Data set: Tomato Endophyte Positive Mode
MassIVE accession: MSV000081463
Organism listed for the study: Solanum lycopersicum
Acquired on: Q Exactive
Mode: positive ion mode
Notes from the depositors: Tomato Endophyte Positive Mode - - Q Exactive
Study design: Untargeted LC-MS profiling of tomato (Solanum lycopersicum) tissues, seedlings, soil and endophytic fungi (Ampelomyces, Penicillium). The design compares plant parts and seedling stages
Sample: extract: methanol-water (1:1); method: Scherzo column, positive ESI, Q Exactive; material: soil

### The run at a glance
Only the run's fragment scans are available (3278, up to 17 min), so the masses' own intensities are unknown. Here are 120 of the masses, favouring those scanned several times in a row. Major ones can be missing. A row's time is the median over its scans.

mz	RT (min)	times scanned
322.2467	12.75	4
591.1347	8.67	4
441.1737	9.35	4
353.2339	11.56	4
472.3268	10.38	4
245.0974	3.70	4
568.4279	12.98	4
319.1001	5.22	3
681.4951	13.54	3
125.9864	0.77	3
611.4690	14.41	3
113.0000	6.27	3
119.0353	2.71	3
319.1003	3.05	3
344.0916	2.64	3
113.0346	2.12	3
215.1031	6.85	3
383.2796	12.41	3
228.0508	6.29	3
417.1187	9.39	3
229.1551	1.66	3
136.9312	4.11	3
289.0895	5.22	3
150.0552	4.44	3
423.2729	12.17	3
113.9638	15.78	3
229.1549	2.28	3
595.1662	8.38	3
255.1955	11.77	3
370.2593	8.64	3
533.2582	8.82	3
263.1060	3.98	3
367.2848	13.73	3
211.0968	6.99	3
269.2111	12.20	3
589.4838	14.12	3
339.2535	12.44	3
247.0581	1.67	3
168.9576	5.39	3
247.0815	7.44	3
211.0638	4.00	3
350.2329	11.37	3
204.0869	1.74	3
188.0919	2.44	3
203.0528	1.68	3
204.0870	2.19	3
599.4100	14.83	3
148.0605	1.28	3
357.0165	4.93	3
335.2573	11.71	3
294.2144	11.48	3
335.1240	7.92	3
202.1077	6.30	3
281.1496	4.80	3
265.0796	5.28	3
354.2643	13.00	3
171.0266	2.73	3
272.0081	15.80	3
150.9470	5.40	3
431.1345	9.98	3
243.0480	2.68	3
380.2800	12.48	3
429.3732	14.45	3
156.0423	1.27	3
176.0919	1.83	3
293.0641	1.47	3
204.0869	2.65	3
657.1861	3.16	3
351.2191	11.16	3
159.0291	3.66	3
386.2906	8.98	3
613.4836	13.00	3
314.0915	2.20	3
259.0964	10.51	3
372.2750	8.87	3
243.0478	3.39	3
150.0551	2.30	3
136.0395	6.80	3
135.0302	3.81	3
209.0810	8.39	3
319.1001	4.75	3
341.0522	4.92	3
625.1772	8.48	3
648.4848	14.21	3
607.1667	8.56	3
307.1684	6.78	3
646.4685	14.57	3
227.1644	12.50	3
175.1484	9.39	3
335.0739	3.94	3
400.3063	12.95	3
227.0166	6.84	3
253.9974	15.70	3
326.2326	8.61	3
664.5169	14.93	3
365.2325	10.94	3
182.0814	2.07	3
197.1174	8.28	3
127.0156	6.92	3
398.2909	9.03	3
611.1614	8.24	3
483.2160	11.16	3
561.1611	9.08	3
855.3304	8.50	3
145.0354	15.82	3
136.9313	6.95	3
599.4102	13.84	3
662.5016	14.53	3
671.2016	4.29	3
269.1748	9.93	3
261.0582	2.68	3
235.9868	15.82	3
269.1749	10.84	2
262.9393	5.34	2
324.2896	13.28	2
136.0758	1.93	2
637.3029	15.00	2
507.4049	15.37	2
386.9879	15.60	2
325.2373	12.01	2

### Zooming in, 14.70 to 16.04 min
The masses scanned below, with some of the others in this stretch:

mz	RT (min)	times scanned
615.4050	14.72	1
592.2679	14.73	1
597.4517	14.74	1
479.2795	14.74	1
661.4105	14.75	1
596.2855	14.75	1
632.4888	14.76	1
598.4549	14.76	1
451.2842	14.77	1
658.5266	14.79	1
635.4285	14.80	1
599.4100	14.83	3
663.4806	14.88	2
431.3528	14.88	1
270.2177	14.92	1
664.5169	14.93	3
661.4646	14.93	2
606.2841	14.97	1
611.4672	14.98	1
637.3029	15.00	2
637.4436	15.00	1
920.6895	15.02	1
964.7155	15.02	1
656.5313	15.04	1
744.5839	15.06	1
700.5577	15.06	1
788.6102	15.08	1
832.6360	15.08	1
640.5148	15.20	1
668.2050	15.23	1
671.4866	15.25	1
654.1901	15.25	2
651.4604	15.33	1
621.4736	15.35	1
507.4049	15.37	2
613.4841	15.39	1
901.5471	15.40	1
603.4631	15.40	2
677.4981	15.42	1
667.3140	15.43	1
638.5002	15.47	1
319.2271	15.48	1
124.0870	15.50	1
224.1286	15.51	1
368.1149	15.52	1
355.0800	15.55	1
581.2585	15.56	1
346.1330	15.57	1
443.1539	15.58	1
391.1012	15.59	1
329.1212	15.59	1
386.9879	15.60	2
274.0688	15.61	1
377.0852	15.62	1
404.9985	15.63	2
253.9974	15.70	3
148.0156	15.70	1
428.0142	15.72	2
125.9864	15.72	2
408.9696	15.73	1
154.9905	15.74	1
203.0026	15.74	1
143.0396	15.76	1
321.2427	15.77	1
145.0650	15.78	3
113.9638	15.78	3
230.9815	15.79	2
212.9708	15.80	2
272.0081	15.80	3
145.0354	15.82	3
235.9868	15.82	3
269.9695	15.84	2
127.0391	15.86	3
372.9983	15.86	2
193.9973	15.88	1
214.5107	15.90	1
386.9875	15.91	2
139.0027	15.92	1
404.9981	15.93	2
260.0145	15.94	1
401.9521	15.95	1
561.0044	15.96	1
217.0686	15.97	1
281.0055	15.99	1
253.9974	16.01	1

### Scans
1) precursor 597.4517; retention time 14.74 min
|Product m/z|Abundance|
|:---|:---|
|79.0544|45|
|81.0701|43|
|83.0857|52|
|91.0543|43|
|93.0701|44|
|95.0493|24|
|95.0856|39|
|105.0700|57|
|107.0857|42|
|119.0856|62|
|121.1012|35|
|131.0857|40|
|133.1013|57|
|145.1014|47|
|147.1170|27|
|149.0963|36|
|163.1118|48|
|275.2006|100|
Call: Best ion formula, uncertain: C38H61O5+.
Assigned peaks: 79.0544: C6H7+; 81.0701: C6H9+; 83.0857: C6H11+; 91.0543: C7H7+; 93.0701: C7H9+; 95.0493: C6H7O+; 95.0856: C7H11+; 105.0700: C8H9+; 107.0857: C8H11+; 119.0856: C9H11+; 121.1012: C9H13+; 131.0857: C10H11+; 133.1013: C10H13+; 145.1014: C11H13+; 147.1170: C11H15+; 149.0963: C10H13O+; 163.1118: C11H15O+; 275.2006: C18H27O2+

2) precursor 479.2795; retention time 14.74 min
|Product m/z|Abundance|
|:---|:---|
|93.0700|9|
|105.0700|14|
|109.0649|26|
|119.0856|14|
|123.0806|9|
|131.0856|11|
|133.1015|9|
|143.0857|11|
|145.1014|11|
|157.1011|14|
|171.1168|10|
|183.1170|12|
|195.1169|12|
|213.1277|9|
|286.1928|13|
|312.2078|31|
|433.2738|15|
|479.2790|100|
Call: Composition C30H39O5+; not identified further.
Assigned peaks: 93.0700: C7H9+; 105.0700: C8H9+; 109.0649: C7H9O+; 119.0856: C9H11+; 123.0806: C8H11O+; 131.0856: C10H11+; 133.1015: C10H13+; 143.0857: C11H11+; 145.1014: C11H13+; 157.1011: C12H13+; 171.1168: C13H15+; 183.1170: C14H15+; 195.1169: C15H15+; 213.1277: C15H17O+; 286.1928: C19H26O2+•; 312.2078: C21H28O2+•; 433.2738: C29H37O3+ (loss of CH2O2); 479.2790: C30H39O5+ (precursor)

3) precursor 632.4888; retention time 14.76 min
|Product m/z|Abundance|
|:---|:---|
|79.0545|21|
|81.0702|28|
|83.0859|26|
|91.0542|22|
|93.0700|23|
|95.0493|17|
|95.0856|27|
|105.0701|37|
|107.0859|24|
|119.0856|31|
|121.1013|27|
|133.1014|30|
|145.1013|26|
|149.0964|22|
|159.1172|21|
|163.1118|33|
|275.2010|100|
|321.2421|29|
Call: Composition C38H66NO6+; not identified further.
Assigned peaks: 79.0545: C6H7+; 81.0702: C6H9+; 83.0859: C6H11+; 91.0542: C7H7+; 93.0700: C7H9+; 95.0493: C6H7O+; 95.0856: C7H11+; 105.0701: C8H9+; 107.0859: C8H11+; 119.0856: C9H11+; 121.1013: C9H13+; 133.1014: C10H13+; 145.1013: C11H13+; 149.0964: C10H13O+; 159.1172: C12H15+; 163.1118: C11H15O+; 275.2010: C18H27O2+; 321.2421: C20H33O3+

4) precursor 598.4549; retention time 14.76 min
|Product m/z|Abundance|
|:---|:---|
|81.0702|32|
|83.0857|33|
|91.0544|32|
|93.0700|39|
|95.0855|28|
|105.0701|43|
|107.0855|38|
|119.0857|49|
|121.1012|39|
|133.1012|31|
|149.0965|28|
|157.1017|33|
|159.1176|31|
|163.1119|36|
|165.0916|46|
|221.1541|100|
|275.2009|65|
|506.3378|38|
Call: Best ion formula, uncertain: C38H61O5+. What was isolated is the M+1 isotope of that ion.

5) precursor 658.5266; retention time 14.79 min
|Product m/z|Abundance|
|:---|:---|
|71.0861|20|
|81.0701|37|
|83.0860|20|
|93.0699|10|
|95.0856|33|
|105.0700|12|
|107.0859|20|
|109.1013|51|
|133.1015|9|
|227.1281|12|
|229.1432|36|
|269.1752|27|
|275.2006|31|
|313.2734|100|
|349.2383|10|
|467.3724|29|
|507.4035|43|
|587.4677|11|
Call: C37H72NO8+; most likely C37H68O8 as [M+NH4]+. No structure assigned.
Assigned peaks: 71.0861: C5H11+; 81.0701: C6H9+; 83.0860: C6H11+; 93.0699: C7H9+; 95.0856: C7H11+; 105.0700: C8H9+; 107.0859: C8H11+; 109.1013: C8H13+; 133.1015: C10H13+; 227.1281: C12H19O4+; 229.1432: C12H21O4+; 269.1752: C15H25O4+; 275.2006: C18H27O2+; 313.2734: C19H37O3+; 349.2383: C21H33O4+; 467.3724: C28H51O5+ (loss of C9H21NO3); 587.4677: C37H63O5+

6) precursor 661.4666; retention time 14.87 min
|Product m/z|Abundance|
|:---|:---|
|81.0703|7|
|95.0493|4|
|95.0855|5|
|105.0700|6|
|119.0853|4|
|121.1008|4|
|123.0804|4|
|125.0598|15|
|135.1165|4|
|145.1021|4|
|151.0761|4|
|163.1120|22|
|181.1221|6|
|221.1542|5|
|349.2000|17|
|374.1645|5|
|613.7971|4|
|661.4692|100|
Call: C37H66NaO8+; most likely C37H66O8 as [M+Na]+. No structure assigned. This scan alone may not settle the call.
Chance of each structure for C37H66O8 [M+Na]+: 0.15 CCCCCC(O)C=CC1C(O)CC(O)C1CC=CCC(=O)OCC(O)COC(=O)CCCCCCCCCCCCC(C)C; 0.08 CCCCCCCCCCCCCCCC(=O)OCC(O)COC(=O)CC=CCC1C(O)CC(O)C1C=CC(O)CCCCC; 0.03 CCCCCC(O)C=CC1C(O)CC(O)C1CC=CCC(=O)OC(CO)COC(=O)CCCCCCCCCCCCC(C)C; 0.03 CCCCCCCCCCCCCCCC(=O)OCC(CO)OC(=O)CC=CCC1C(O)CC(O)C1C=CC(O)CCCCC; 0.71 other
Assigned peaks: 81.0703: C6H9+; 95.0493: C6H7O+; 95.0855: C7H11+; 105.0700: C8H9+; 119.0853: C9H11+; 121.1008: C9H13+; 123.0804: C8H11O+; 125.0598: C7H9O2+; 135.1165: C10H15+; 145.1021: C11H13+; 151.0761: C9H11O2+; 163.1120: C11H15O+; 181.1221: C11H17O2+; 221.1542: C14H21O2+; 661.4692: C37H66NaO8+ (precursor)

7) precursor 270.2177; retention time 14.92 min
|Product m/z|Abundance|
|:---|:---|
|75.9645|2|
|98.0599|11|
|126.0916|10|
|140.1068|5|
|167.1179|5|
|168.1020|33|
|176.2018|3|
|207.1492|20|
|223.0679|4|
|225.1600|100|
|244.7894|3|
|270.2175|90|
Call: C14H28N3O2+; most likely C14H27N3O2 as [M+H]+. No structure assigned.
Assigned peaks: 98.0599: C5H8NO+ (loss of C9H20N2O); 126.0916: C7H12NO+ (loss of C7H16N2O); 140.1068: C8H14NO+ (loss of C6H14N2O); 167.1179: C9H15N2O+ (loss of C5H13NO); 168.1020: C9H14NO2+ (loss of C5H14N2); 207.1492: C12H19N2O+; 225.1600: C12H21N2O2+ (loss of C2H7N); 270.2175: C14H28N3O2+ (precursor)

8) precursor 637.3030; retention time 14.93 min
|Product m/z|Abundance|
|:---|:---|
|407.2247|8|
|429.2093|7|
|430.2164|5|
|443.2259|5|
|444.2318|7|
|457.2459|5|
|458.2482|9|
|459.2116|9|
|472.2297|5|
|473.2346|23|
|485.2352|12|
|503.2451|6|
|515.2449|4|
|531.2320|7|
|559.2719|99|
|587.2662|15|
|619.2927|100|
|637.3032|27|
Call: C37H41N4O6+; most likely C37H40N4O6 as [M+H]+. No structure assigned.
Assigned peaks: 407.2247: C27H27N4+; 430.2164: C31H28NO+; 444.2318: C32H30NO+ (loss of C5H11N3O5); 457.2459: C24H33N4O5+ (loss of C13H8O); 458.2482: C33H32NO+ (loss of C4H9N3O5); 472.2297: C33H30NO2+ (loss of C4H11N3O4); 485.2352: C32H29N4O+ (loss of C5H12O5); 559.2719: C35H35N4O3+ (loss of C2H6O3); 587.2662: C36H35N4O4+; 619.2927: C37H39N4O5+ (loss of H2O); 637.3032: C37H41N4O6+ (precursor)

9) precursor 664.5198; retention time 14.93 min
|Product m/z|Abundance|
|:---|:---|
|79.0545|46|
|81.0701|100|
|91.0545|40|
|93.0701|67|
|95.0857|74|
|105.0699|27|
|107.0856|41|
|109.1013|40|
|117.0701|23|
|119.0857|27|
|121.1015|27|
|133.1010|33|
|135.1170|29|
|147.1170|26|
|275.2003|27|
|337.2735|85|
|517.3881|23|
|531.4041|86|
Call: Fragments with one fitting formula: 147.1170 C11H15+, 135.1170 C10H15+, 133.1010 C10H13+, 121.1015 C9H13+, 119.0857 C9H11+, 117.0701 C9H9+, 109.1013 C8H13+, 107.0856 C8H11+, 105.0699 C8H9+, 95.0857 C7H11+, 93.0701 C7H9+, 91.0545 C7H7+, 81.0701 C6H9+, 79.0545 C6H7+. Often a marker: 91.0545 (benzyl or tropylium); isomers are possible.

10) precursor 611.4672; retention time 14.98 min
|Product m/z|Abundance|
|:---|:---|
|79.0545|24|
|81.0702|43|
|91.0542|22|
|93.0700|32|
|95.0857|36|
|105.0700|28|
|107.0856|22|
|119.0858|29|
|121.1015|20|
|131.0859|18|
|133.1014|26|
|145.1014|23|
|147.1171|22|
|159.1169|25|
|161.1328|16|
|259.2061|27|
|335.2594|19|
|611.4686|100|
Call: Composition C39H63O5+; not identified further.
Assigned peaks: 79.0545: C6H7+; 81.0702: C6H9+; 91.0542: C7H7+; 93.0700: C7H9+; 95.0857: C7H11+; 105.0700: C8H9+; 107.0856: C8H11+; 119.0858: C9H11+; 121.1015: C9H13+; 131.0859: C10H11+; 133.1014: C10H13+; 145.1014: C11H13+; 147.1171: C11H15+; 159.1169: C12H15+; 161.1328: C12H17+; 259.2061: C18H27O+; 335.2594: C21H35O3+; 611.4686: C39H63O5+ (precursor)

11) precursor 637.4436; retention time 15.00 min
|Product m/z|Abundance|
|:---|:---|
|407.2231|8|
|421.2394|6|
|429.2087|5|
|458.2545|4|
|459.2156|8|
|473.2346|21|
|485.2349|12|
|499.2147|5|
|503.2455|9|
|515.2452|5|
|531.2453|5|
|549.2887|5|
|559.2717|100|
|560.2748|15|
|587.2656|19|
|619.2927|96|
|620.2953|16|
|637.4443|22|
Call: Best ion formula, uncertain: C38H62NaO6+. This ion alone may not settle the call. Some main peaks are unassigned, so the spectrum may be mixed.

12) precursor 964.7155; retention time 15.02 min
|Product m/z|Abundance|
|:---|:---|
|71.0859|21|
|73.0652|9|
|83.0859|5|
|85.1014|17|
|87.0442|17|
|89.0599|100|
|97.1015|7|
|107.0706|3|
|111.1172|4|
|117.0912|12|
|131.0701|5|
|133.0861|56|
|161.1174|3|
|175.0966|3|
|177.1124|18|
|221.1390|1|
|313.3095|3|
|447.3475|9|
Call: C48H102NO17+; most likely C48H98O17 as [M+NH4]+. No structure assigned.
Assigned peaks: 71.0859: C5H11+; 73.0652: C4H9O+; 83.0859: C6H11+; 85.1014: C6H13+; 87.0442: C4H7O2+; 89.0599: C4H9O2+; 97.1015: C7H13+; 117.0912: C6H13O2+; 131.0701: C6H11O3+; 133.0861: C6H13O3+; 177.1124: C8H17O4+; 447.3475: C28H47O4+

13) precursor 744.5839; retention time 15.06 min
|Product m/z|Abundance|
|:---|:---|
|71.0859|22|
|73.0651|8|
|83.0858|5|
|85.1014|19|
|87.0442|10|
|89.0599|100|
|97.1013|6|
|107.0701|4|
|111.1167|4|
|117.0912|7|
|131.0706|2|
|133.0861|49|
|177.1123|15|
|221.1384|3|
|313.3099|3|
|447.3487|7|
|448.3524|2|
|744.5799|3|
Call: C38H82NO12+; most likely C38H78O12 as [M+NH4]+. No structure assigned.
Chance of each structure for C38H78O12 [M+NH4]+: 0.44 CCCCCCCCCCCCCCCCOCCOCCOCCOCCOCCOCCOCCOCCOCCOCCOCCO; 0.56 other
Assigned peaks: 71.0859: C5H11+; 73.0651: C4H9O+; 83.0858: C6H11+; 85.1014: C6H13+; 87.0442: C4H7O2+; 89.0599: C4H9O2+; 97.1013: C7H13+; 117.0912: C6H13O2+; 133.0861: C6H13O3+; 177.1123: C8H17O4+; 744.5799: C38H82NO12+ (precursor)

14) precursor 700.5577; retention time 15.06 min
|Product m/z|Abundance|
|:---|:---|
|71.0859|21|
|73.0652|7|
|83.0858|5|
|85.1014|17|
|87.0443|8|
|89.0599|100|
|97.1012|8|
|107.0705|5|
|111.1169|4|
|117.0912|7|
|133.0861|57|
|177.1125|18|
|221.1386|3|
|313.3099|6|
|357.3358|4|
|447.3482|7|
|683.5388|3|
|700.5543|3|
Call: [M+NH4]+ of C36H74O11; a weak lead is CCCCCCCCCCCCCCCCOCCOCCOCCOCCOCCOCCOCCOCCOCCOCCO or something close to it.
Assigned peaks: 71.0859: C5H11+; 73.0652: C4H9O+; 83.0858: C6H11+; 85.1014: C6H13+; 87.0443: C4H7O2+; 89.0599: C4H9O2+; 97.1012: C7H13+; 107.0705: C4H11O3+; 111.1169: C8H15+; 117.0912: C6H13O2+; 133.0861: C6H13O3+; 177.1125: C8H17O4+; 313.3099: C20H41O2+; 700.5543: C36H78NO11+ (precursor)

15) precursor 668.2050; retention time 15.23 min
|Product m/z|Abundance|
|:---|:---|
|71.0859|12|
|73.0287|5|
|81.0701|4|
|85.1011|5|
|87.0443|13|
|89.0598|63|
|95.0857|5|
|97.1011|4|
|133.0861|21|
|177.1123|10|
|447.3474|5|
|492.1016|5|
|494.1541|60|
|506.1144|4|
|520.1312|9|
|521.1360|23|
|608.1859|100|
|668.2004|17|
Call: Losses from the precursor: C2H4O2 to 608.1859. Fragments with one fitting formula: 133.0861 C6H13O3+, 89.0598 C4H9O2+, 87.0443 C4H7O2+, 71.0859 C5H11+. Often a marker: 133.0861 (polyethylene glycol unit), 89.0598 (polyethylene glycol unit); isomers are possible.

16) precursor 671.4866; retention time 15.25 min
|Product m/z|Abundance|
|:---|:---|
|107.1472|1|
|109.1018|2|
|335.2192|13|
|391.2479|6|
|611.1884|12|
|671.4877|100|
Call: Best ion formula, uncertain: C39H68NaO7+.
Chance of each structure for C39H68O7 [M+Na]+: 0.41 Uvaricin, CCCCCCCCCCC(OC(C)=O)C1CCC(C2CCC(C(O)CCCCCCCCCCCCC3=CC(C)OC3=O)O2)O1; 0.59 other
Assigned peaks: 109.1018: C8H13+; 335.2192: C18H32NaO4+; 391.2479: C23H35O5+; 671.4877: C39H68NaO7+ (precursor)

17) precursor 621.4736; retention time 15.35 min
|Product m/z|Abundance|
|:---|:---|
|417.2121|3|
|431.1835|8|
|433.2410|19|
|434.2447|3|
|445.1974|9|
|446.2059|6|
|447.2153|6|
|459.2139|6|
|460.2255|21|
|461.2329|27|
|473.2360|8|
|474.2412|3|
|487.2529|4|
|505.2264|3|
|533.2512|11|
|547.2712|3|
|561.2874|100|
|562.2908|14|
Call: Best ion formula, uncertain: C37H65O7+. This ion alone may not settle the call. Some main peaks are unassigned, so the spectrum may be mixed.

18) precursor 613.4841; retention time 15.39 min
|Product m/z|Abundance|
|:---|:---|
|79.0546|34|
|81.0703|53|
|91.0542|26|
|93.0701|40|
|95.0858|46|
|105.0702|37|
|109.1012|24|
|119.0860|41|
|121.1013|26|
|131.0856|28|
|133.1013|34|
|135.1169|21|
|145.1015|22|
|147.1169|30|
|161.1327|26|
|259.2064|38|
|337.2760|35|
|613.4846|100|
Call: C39H65O5+; most likely C39H64O5 as [M+H]+. No structure assigned.
Assigned peaks: 79.0546: C6H7+; 81.0703: C6H9+; 91.0542: C7H7+; 93.0701: C7H9+; 95.0858: C7H11+; 105.0702: C8H9+; 109.1012: C8H13+; 119.0860: C9H11+; 121.1013: C9H13+; 131.0856: C10H11+; 133.1013: C10H13+; 135.1169: C10H15+; 145.1015: C11H13+; 147.1169: C11H15+; 161.1327: C12H17+; 259.2064: C18H27O+; 613.4846: C39H65O5+ (precursor)

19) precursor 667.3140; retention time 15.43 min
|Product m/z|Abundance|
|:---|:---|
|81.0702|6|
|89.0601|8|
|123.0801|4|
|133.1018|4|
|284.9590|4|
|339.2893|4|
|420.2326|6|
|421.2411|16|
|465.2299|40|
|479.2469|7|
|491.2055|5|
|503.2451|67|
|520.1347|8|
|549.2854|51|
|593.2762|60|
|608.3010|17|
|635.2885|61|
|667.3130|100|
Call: C38H43N4O7+; most likely C38H42N4O7 as [M+H]+. No structure assigned.
Chance of each structure for C38H42N4O7 [M+H]+: 0.27 COC(=O)CCC1=C(C)c2cc3[nH]c(cc4nc(cc5[nH]c(cc1n2)c(C)c5CCC(=O)OC)C(CCC(=O)OC)=C4C)c(C)c3C(C)=O; 0.13 C=Cc1c2[nH]c(c1C)C=C1N=C(C(=C(O)C(=O)OC)C3=NC(=CC4=NC(=C2)C(C)=C4CC)C(C)=C3C(=O)OC)C(CCC(=O)OCC)C1C; 0.07 CCC1=C(C)C2=NC1=CC1=C(C)C3=C(O)C(C)(C(=O)OC)C(=C4NC(=CC5=NC(=C2)C(CC(=O)OC)=C5C)C(C)C4CCC(=O)OC)C3=N1; 0.04 C=Cc1c(C)c2cc3nc(c4c5nc(cc6[nH]c(cc1[nH]2)c(C)c6CC)C(C)=C5C(=O)OC4(O)C(=O)OCC)C(CCC(=O)OCC)C3C; 0.04 COC(=O)CCC1=C(C)C2=NC1=Cc1[nH]c(c(=C(C)O)c1C)=CC1=NC(=CC3=NC(=C2)C(C)=C3CCC(=O)OC)C(CCC(=O)OC)=C1C; 0.45 other
Assigned peaks: 81.0702: C6H9+; 123.0801: C8H11O+; 133.1018: C10H13+; 420.2326: C30H30NO+; 593.2762: C35H37N4O5+ (loss of C3H6O2); 635.2885: C37H39N4O6+ (loss of CH4O); 667.3130: C38H43N4O7+ (precursor)

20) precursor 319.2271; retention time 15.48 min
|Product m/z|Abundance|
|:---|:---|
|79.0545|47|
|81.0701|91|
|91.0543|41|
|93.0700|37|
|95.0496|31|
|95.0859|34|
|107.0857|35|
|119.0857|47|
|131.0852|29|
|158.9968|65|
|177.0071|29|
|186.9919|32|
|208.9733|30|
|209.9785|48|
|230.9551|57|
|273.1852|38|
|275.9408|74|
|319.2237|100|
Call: Composition C20H31O3+; not identified further.
Assigned peaks: 79.0545: C6H7+; 81.0701: C6H9+; 91.0543: C7H7+; 93.0700: C7H9+; 95.0496: C6H7O+; 95.0859: C7H11+; 107.0857: C8H11+; 119.0857: C9H11+; 131.0852: C10H11+ (loss of C10H20O3); 273.1852: C18H25O2+ (loss of C2H6O); 319.2237: C20H31O3+ (precursor)

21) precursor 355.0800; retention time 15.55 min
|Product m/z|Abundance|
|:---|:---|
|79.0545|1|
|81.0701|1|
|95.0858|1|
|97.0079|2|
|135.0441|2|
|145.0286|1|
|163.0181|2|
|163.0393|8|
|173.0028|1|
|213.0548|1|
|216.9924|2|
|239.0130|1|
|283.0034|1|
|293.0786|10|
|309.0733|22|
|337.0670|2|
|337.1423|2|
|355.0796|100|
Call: Fragments with one fitting formula: 81.0701 C6H9+, 79.0545 C6H7+.

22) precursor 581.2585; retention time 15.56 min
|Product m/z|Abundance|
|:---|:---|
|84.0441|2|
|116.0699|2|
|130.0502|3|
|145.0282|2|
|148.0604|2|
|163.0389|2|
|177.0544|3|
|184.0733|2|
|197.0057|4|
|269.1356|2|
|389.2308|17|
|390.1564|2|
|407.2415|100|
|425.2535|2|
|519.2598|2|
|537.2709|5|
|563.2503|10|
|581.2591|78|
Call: Formula candidates: C28H38N4NaO8+, score 0.27.

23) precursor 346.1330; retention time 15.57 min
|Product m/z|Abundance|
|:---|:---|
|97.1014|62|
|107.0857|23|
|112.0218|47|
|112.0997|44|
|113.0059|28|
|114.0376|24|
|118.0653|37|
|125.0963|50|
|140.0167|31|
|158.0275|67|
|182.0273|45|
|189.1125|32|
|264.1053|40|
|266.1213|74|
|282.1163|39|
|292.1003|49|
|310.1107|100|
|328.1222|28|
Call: Formula candidates: C15H24NO6S+, score 0.72. Top candidate: [M+H]+ of C15H23NO6S. Under C15H24NO6S+: fragment formulas: 328.1222 C15H22NO5S+, 310.1107 C15H20NO4S+, 292.1003 C15H18NO3S+, 282.1163 C14H20NO3S+, 266.1213 C14H20NO2S+, 264.1053 C14H18NO2S+, 189.1125 C9H17O4+, 182.0273 C8H8NO2S+, 158.0275 C6H8NO2S+, 140.0167 C6H6NOS+, 125.0963 C8H13O+, 118.0653 C8H8N+, 114.0376 C5H8NS+, 113.0059 C5H5OS+, 112.0218 C5H6NS+, 107.0857 C8H11+, 97.1014 C7H13+. Losses from the precursor: H2O to 328.1222, CH2O2 + H2O to 282.1163.

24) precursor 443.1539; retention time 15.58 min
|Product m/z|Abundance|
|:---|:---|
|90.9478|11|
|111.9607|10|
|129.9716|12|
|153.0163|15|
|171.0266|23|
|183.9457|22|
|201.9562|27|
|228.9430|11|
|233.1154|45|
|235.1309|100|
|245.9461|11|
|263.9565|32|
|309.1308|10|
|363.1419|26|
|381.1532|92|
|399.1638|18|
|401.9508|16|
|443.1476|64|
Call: Losses from the precursor: CO2 to 399.1638.

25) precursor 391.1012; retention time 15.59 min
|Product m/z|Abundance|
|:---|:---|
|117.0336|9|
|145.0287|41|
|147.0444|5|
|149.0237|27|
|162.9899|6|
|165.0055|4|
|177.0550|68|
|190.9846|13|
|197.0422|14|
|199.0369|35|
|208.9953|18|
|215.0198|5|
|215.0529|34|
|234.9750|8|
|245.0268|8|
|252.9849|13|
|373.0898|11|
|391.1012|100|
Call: [M+Na]+ of C17H20O9; best candidate, uncertain: 3-O-Feruloylquinic acid, COc1cc(C=CC(=O)OC2CC(O)(C(=O)O)CC(O)C2O)ccc1O.
Chance of each structure for C17H20O9 [M+Na]+: 0.67 3-O-Feruloylquinic acid, COc1cc(C=CC(=O)OC2CC(O)(C(=O)O)CC(O)C2O)ccc1O; 0.09 4-Feruloylquinic acid, COc1cc(C=CC(=O)OC2C(O)CC(O)(C(=O)O)CC2O)ccc1O; 0.24 other
Assigned peaks: 117.0336: C8H5O+; 145.0287: C9H5O2+; 147.0444: C9H7O2+; 149.0237: C8H5O3+; 177.0550: C10H9O3+; 197.0422: C7H10NaO5+ (loss of C10H10O4); 199.0369: C10H8NaO3+ (loss of C7H12O6); 215.0198: C8H7O7+ (loss of C9H13NaO2); 215.0529: C7H12NaO6+ (loss of C10H8O3); 245.0268: C7H10NaO8+ (loss of C10H10O); 373.0898: C17H18NaO8+ (loss of H2O); 391.1012: C17H20NaO9+ (precursor)

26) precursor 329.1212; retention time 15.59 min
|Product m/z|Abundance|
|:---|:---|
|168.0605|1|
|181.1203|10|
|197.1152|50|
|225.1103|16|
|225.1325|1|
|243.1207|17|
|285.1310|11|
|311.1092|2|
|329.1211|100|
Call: C13H22NaO8+; most likely C13H22O8 as [M+Na]+. No structure assigned.
Assigned peaks: 181.1203: C9H18NaO2+ (loss of C4H4O6); 197.1152: C9H18NaO3+ (loss of C4H4O5); 225.1103: C10H18NaO4+ (loss of C3H4O4); 243.1207: C10H20NaO5+ (loss of C3H2O3); 285.1310: C12H22NaO6+ (loss of CO2); 311.1092: C13H20NaO7+ (loss of H2O); 329.1211: C13H22NaO8+ (precursor)

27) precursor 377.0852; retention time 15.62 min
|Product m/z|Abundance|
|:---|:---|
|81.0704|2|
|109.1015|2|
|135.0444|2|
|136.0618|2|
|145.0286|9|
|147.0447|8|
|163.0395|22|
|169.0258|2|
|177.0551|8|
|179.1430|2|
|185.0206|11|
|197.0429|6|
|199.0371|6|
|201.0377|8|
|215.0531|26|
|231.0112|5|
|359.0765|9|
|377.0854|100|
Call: [M+Na]+ of C16H18O9: Chlorogenic Acid, O=C(C=Cc1ccc(O)c(O)c1)OC1CC(O)(C(=O)O)CC(O)C1O, or an isomer much like it.
Assigned peaks: 81.0704: C6H9+; 109.1015: C8H13+; 135.0444: C8H7O2+; 145.0286: C9H5O2+; 147.0447: C9H7O2+; 163.0395: C9H7O3+; 169.0258: C9H6NaO2+; 177.0551: C10H9O3+; 185.0206: C9H6NaO3+ (loss of C7H12O6); 197.0429: C7H10NaO5+ (loss of C9H8O4); 199.0371: C10H8NaO3+ (loss of C6H10O6); 201.0377: C6H10NaO6+ (loss of C10H8O3); 215.0531: C7H12NaO6+ (loss of C9H6O3); 231.0112: C6H8NaO8+ (loss of C10H10O); 377.0854: C16H18NaO9+ (precursor)

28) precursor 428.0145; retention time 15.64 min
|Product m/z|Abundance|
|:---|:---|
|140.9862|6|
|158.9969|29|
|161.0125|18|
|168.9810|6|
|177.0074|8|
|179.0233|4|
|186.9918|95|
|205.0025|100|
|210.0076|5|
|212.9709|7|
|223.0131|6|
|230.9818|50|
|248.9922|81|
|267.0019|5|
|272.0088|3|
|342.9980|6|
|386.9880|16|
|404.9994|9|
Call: Formula candidates: C12H16NO12P2+, score 0.19.

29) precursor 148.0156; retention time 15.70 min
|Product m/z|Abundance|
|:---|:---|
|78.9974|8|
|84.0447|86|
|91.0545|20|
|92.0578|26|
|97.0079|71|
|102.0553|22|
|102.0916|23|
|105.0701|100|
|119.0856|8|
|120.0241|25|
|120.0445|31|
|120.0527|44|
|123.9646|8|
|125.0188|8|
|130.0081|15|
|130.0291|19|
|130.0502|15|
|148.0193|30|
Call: Fragments with one fitting formula: 84.0447 C4H6NO+. Often a marker: 84.0447 (glutamate or glutamine fragment); isomers are possible.

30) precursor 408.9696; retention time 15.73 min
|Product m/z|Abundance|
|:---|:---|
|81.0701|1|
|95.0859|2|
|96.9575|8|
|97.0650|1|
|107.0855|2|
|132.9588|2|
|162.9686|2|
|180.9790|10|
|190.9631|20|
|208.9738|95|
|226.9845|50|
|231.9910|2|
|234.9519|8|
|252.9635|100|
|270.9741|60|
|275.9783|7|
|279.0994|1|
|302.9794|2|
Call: Reads as inorganic or metal-containing ion.

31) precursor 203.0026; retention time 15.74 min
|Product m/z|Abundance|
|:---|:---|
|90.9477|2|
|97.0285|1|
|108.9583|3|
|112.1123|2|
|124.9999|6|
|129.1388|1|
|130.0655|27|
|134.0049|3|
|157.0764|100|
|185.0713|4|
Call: Unknown.

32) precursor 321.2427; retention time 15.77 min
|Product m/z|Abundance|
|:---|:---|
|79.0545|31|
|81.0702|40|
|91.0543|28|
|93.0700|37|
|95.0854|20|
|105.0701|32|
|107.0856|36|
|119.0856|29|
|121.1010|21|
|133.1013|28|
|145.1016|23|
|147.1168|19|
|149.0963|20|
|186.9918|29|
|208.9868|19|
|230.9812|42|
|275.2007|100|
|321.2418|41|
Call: A weak lead: FA 18:4;O ethyl ester, C20H32O3, [M+H]+.
Assigned peaks: 79.0545: C6H7+; 81.0702: C6H9+; 91.0543: C7H7+; 93.0700: C7H9+; 95.0854: C7H11+; 105.0701: C8H9+; 107.0856: C8H11+; 119.0856: C9H11+; 121.1010: C9H13+; 133.1013: C10H13+ (loss of C10H20O3); 145.1016: C11H13+ (loss of C9H20O3); 147.1168: C11H15+ (loss of C9H18O3); 149.0963: C10H13O+ (loss of C10H20O2); 275.2007: C18H27O2+ (loss of C2H6O); 321.2418: C20H33O3+ (precursor)

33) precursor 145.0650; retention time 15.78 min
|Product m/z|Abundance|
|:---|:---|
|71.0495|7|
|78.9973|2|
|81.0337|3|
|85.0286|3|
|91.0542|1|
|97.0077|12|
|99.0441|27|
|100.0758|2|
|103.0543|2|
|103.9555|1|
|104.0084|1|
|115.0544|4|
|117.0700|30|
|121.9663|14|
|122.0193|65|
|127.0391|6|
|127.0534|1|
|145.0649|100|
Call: Best ion formula, uncertain: C10H9O+.

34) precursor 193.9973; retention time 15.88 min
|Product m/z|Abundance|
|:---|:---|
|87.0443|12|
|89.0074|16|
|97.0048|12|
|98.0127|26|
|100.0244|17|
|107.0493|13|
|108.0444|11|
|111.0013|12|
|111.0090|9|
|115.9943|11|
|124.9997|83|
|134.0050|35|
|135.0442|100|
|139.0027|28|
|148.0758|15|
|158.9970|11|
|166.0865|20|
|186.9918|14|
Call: Unknown.

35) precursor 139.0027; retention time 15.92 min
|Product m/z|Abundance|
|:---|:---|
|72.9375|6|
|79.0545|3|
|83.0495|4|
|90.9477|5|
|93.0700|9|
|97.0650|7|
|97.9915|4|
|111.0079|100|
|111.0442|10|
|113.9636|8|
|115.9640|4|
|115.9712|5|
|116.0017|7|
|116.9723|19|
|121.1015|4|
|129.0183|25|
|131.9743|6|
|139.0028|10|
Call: Composition C6H3O4+; not identified further.
Assigned peaks: 111.0079: C5H3O3+ (loss of CO); 139.0028: C6H3O4+ (precursor)

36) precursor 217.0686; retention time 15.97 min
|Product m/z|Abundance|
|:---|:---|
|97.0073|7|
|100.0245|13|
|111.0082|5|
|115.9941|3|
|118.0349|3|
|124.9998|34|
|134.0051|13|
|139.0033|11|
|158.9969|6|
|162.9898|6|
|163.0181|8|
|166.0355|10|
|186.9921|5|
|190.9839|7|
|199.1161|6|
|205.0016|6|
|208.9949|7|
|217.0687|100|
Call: Unknown.

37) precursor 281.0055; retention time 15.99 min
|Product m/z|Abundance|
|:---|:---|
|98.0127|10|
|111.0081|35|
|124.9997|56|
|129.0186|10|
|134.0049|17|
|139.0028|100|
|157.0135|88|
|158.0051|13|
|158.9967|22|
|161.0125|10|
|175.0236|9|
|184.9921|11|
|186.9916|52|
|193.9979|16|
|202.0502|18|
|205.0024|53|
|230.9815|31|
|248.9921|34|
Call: Fragments with one fitting formula: 157.0135 C6H5O5+, 129.0186 C5H5O4+, 111.0081 C5H3O3+.

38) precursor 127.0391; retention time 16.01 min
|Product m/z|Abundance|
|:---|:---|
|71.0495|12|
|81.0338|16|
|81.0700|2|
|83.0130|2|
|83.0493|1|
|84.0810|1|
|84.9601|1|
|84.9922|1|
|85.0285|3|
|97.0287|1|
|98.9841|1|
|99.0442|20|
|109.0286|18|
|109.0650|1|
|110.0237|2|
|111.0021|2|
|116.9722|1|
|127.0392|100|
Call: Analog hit: patulin | O=C1C=C2C(=CCOC2O)O1 | [M+H]+ | delta -27.9949 | -CO. 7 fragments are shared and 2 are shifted. Formula C6H6O3, [M+H]+. The link is tentative.
Assigned peaks: 71.0495: C4H7O+ (loss of C2O2); 81.0338: C5H5O+ (loss of CH2O2); 83.0130: C4H3O2+ (loss of C2H4O); 83.0493: C5H7O+ (loss of CO2); 85.0285: C4H5O2+ (loss of C2H2O); 99.0442: C5H7O2+ (loss of CO); 109.0286: C6H5O2+ (loss of H2O); 127.0392: C6H7O3+ (precursor)

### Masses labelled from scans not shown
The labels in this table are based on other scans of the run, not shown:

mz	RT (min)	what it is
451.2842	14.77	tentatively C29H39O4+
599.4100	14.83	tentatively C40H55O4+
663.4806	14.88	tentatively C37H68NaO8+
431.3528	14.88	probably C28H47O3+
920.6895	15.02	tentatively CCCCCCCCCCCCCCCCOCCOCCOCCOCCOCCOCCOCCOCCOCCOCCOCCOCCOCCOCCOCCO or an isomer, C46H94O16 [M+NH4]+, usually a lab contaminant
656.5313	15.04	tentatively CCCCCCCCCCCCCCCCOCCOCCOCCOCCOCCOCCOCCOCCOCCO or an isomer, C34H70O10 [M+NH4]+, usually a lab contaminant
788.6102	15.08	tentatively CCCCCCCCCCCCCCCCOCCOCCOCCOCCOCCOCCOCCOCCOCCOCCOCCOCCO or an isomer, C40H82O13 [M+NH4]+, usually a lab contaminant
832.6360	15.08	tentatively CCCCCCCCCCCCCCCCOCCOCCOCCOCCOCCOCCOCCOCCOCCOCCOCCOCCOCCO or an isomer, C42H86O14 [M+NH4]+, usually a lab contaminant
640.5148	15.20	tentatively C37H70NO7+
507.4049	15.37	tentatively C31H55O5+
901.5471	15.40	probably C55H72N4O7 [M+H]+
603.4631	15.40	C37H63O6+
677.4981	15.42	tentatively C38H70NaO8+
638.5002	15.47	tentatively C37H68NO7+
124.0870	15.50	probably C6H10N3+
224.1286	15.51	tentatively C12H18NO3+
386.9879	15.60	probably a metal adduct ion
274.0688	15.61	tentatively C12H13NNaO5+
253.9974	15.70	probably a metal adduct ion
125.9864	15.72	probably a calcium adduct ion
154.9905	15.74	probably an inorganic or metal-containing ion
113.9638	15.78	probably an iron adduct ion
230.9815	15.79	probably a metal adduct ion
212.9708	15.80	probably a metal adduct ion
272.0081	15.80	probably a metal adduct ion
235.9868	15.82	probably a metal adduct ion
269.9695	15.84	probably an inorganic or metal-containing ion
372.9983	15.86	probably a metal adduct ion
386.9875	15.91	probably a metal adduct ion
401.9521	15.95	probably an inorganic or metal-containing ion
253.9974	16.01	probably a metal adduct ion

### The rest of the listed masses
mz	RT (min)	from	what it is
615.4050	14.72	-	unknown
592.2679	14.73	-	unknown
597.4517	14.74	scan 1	tentatively C38H61O5+
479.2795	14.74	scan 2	C30H39O5+
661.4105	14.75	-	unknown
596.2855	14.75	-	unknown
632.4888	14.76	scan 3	C38H66NO6+
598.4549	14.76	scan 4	perhaps an isotope peak of C38H61O5+
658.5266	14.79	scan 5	probably C37H68O8 [M+NH4]+
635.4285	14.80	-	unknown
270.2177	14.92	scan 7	probably C14H27N3O2 [M+H]+
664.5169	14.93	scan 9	unknown
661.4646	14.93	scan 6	probably C37H66O8 [M+Na]+
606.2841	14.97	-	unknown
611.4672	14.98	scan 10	C39H63O5+
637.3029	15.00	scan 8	probably C37H40N4O6 [M+H]+
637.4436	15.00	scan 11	tentatively C38H62NaO6+ (the spectrum may be mixed)
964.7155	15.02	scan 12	probably C48H98O17 [M+NH4]+
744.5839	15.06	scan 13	probably C38H78O12 [M+NH4]+
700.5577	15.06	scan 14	tentatively CCCCCCCCCCCCCCCCOCCOCCOCCOCCOCCOCCOCCOCCOCCOCCO or an isomer, C36H74O11 [M+NH4]+, usually a lab contaminant
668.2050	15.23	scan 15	unknown
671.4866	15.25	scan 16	tentatively C39H68NaO7+
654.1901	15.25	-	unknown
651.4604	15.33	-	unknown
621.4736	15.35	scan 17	tentatively C37H65O7+ (the spectrum may be mixed)
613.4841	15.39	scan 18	probably C39H64O5 [M+H]+
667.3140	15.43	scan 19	probably C38H42N4O7 [M+H]+
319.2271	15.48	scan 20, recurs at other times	C20H31O3+ (perhaps background, or a peak's tail)
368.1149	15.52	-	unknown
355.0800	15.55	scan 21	unknown
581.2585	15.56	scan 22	unknown
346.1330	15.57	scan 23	unknown
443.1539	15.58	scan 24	unknown
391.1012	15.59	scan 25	tentatively 3-O-Feruloylquinic acid, C17H20O9 [M+Na]+
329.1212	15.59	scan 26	probably C13H22O8 [M+Na]+
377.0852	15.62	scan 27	Chlorogenic Acid or an isomer, C16H18O9 [M+Na]+
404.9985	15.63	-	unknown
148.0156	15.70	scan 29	unknown
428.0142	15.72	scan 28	unknown
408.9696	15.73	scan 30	probably an inorganic or metal-containing ion
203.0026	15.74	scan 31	unknown
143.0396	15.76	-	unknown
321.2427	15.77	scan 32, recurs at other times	tentatively FA 18:4;O ethyl ester, C20H32O3 [M+H]+ (perhaps background, or a peak's tail)
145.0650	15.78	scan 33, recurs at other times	tentatively C10H9O+ (perhaps background, or a peak's tail)
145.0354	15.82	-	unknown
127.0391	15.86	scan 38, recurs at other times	probably C6H6O3 [M+H]+ (perhaps background, or a peak's tail)
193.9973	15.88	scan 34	unknown
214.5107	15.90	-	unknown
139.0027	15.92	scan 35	C6H3O4+
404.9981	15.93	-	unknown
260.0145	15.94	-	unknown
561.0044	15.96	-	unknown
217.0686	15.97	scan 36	unknown
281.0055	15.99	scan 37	unknown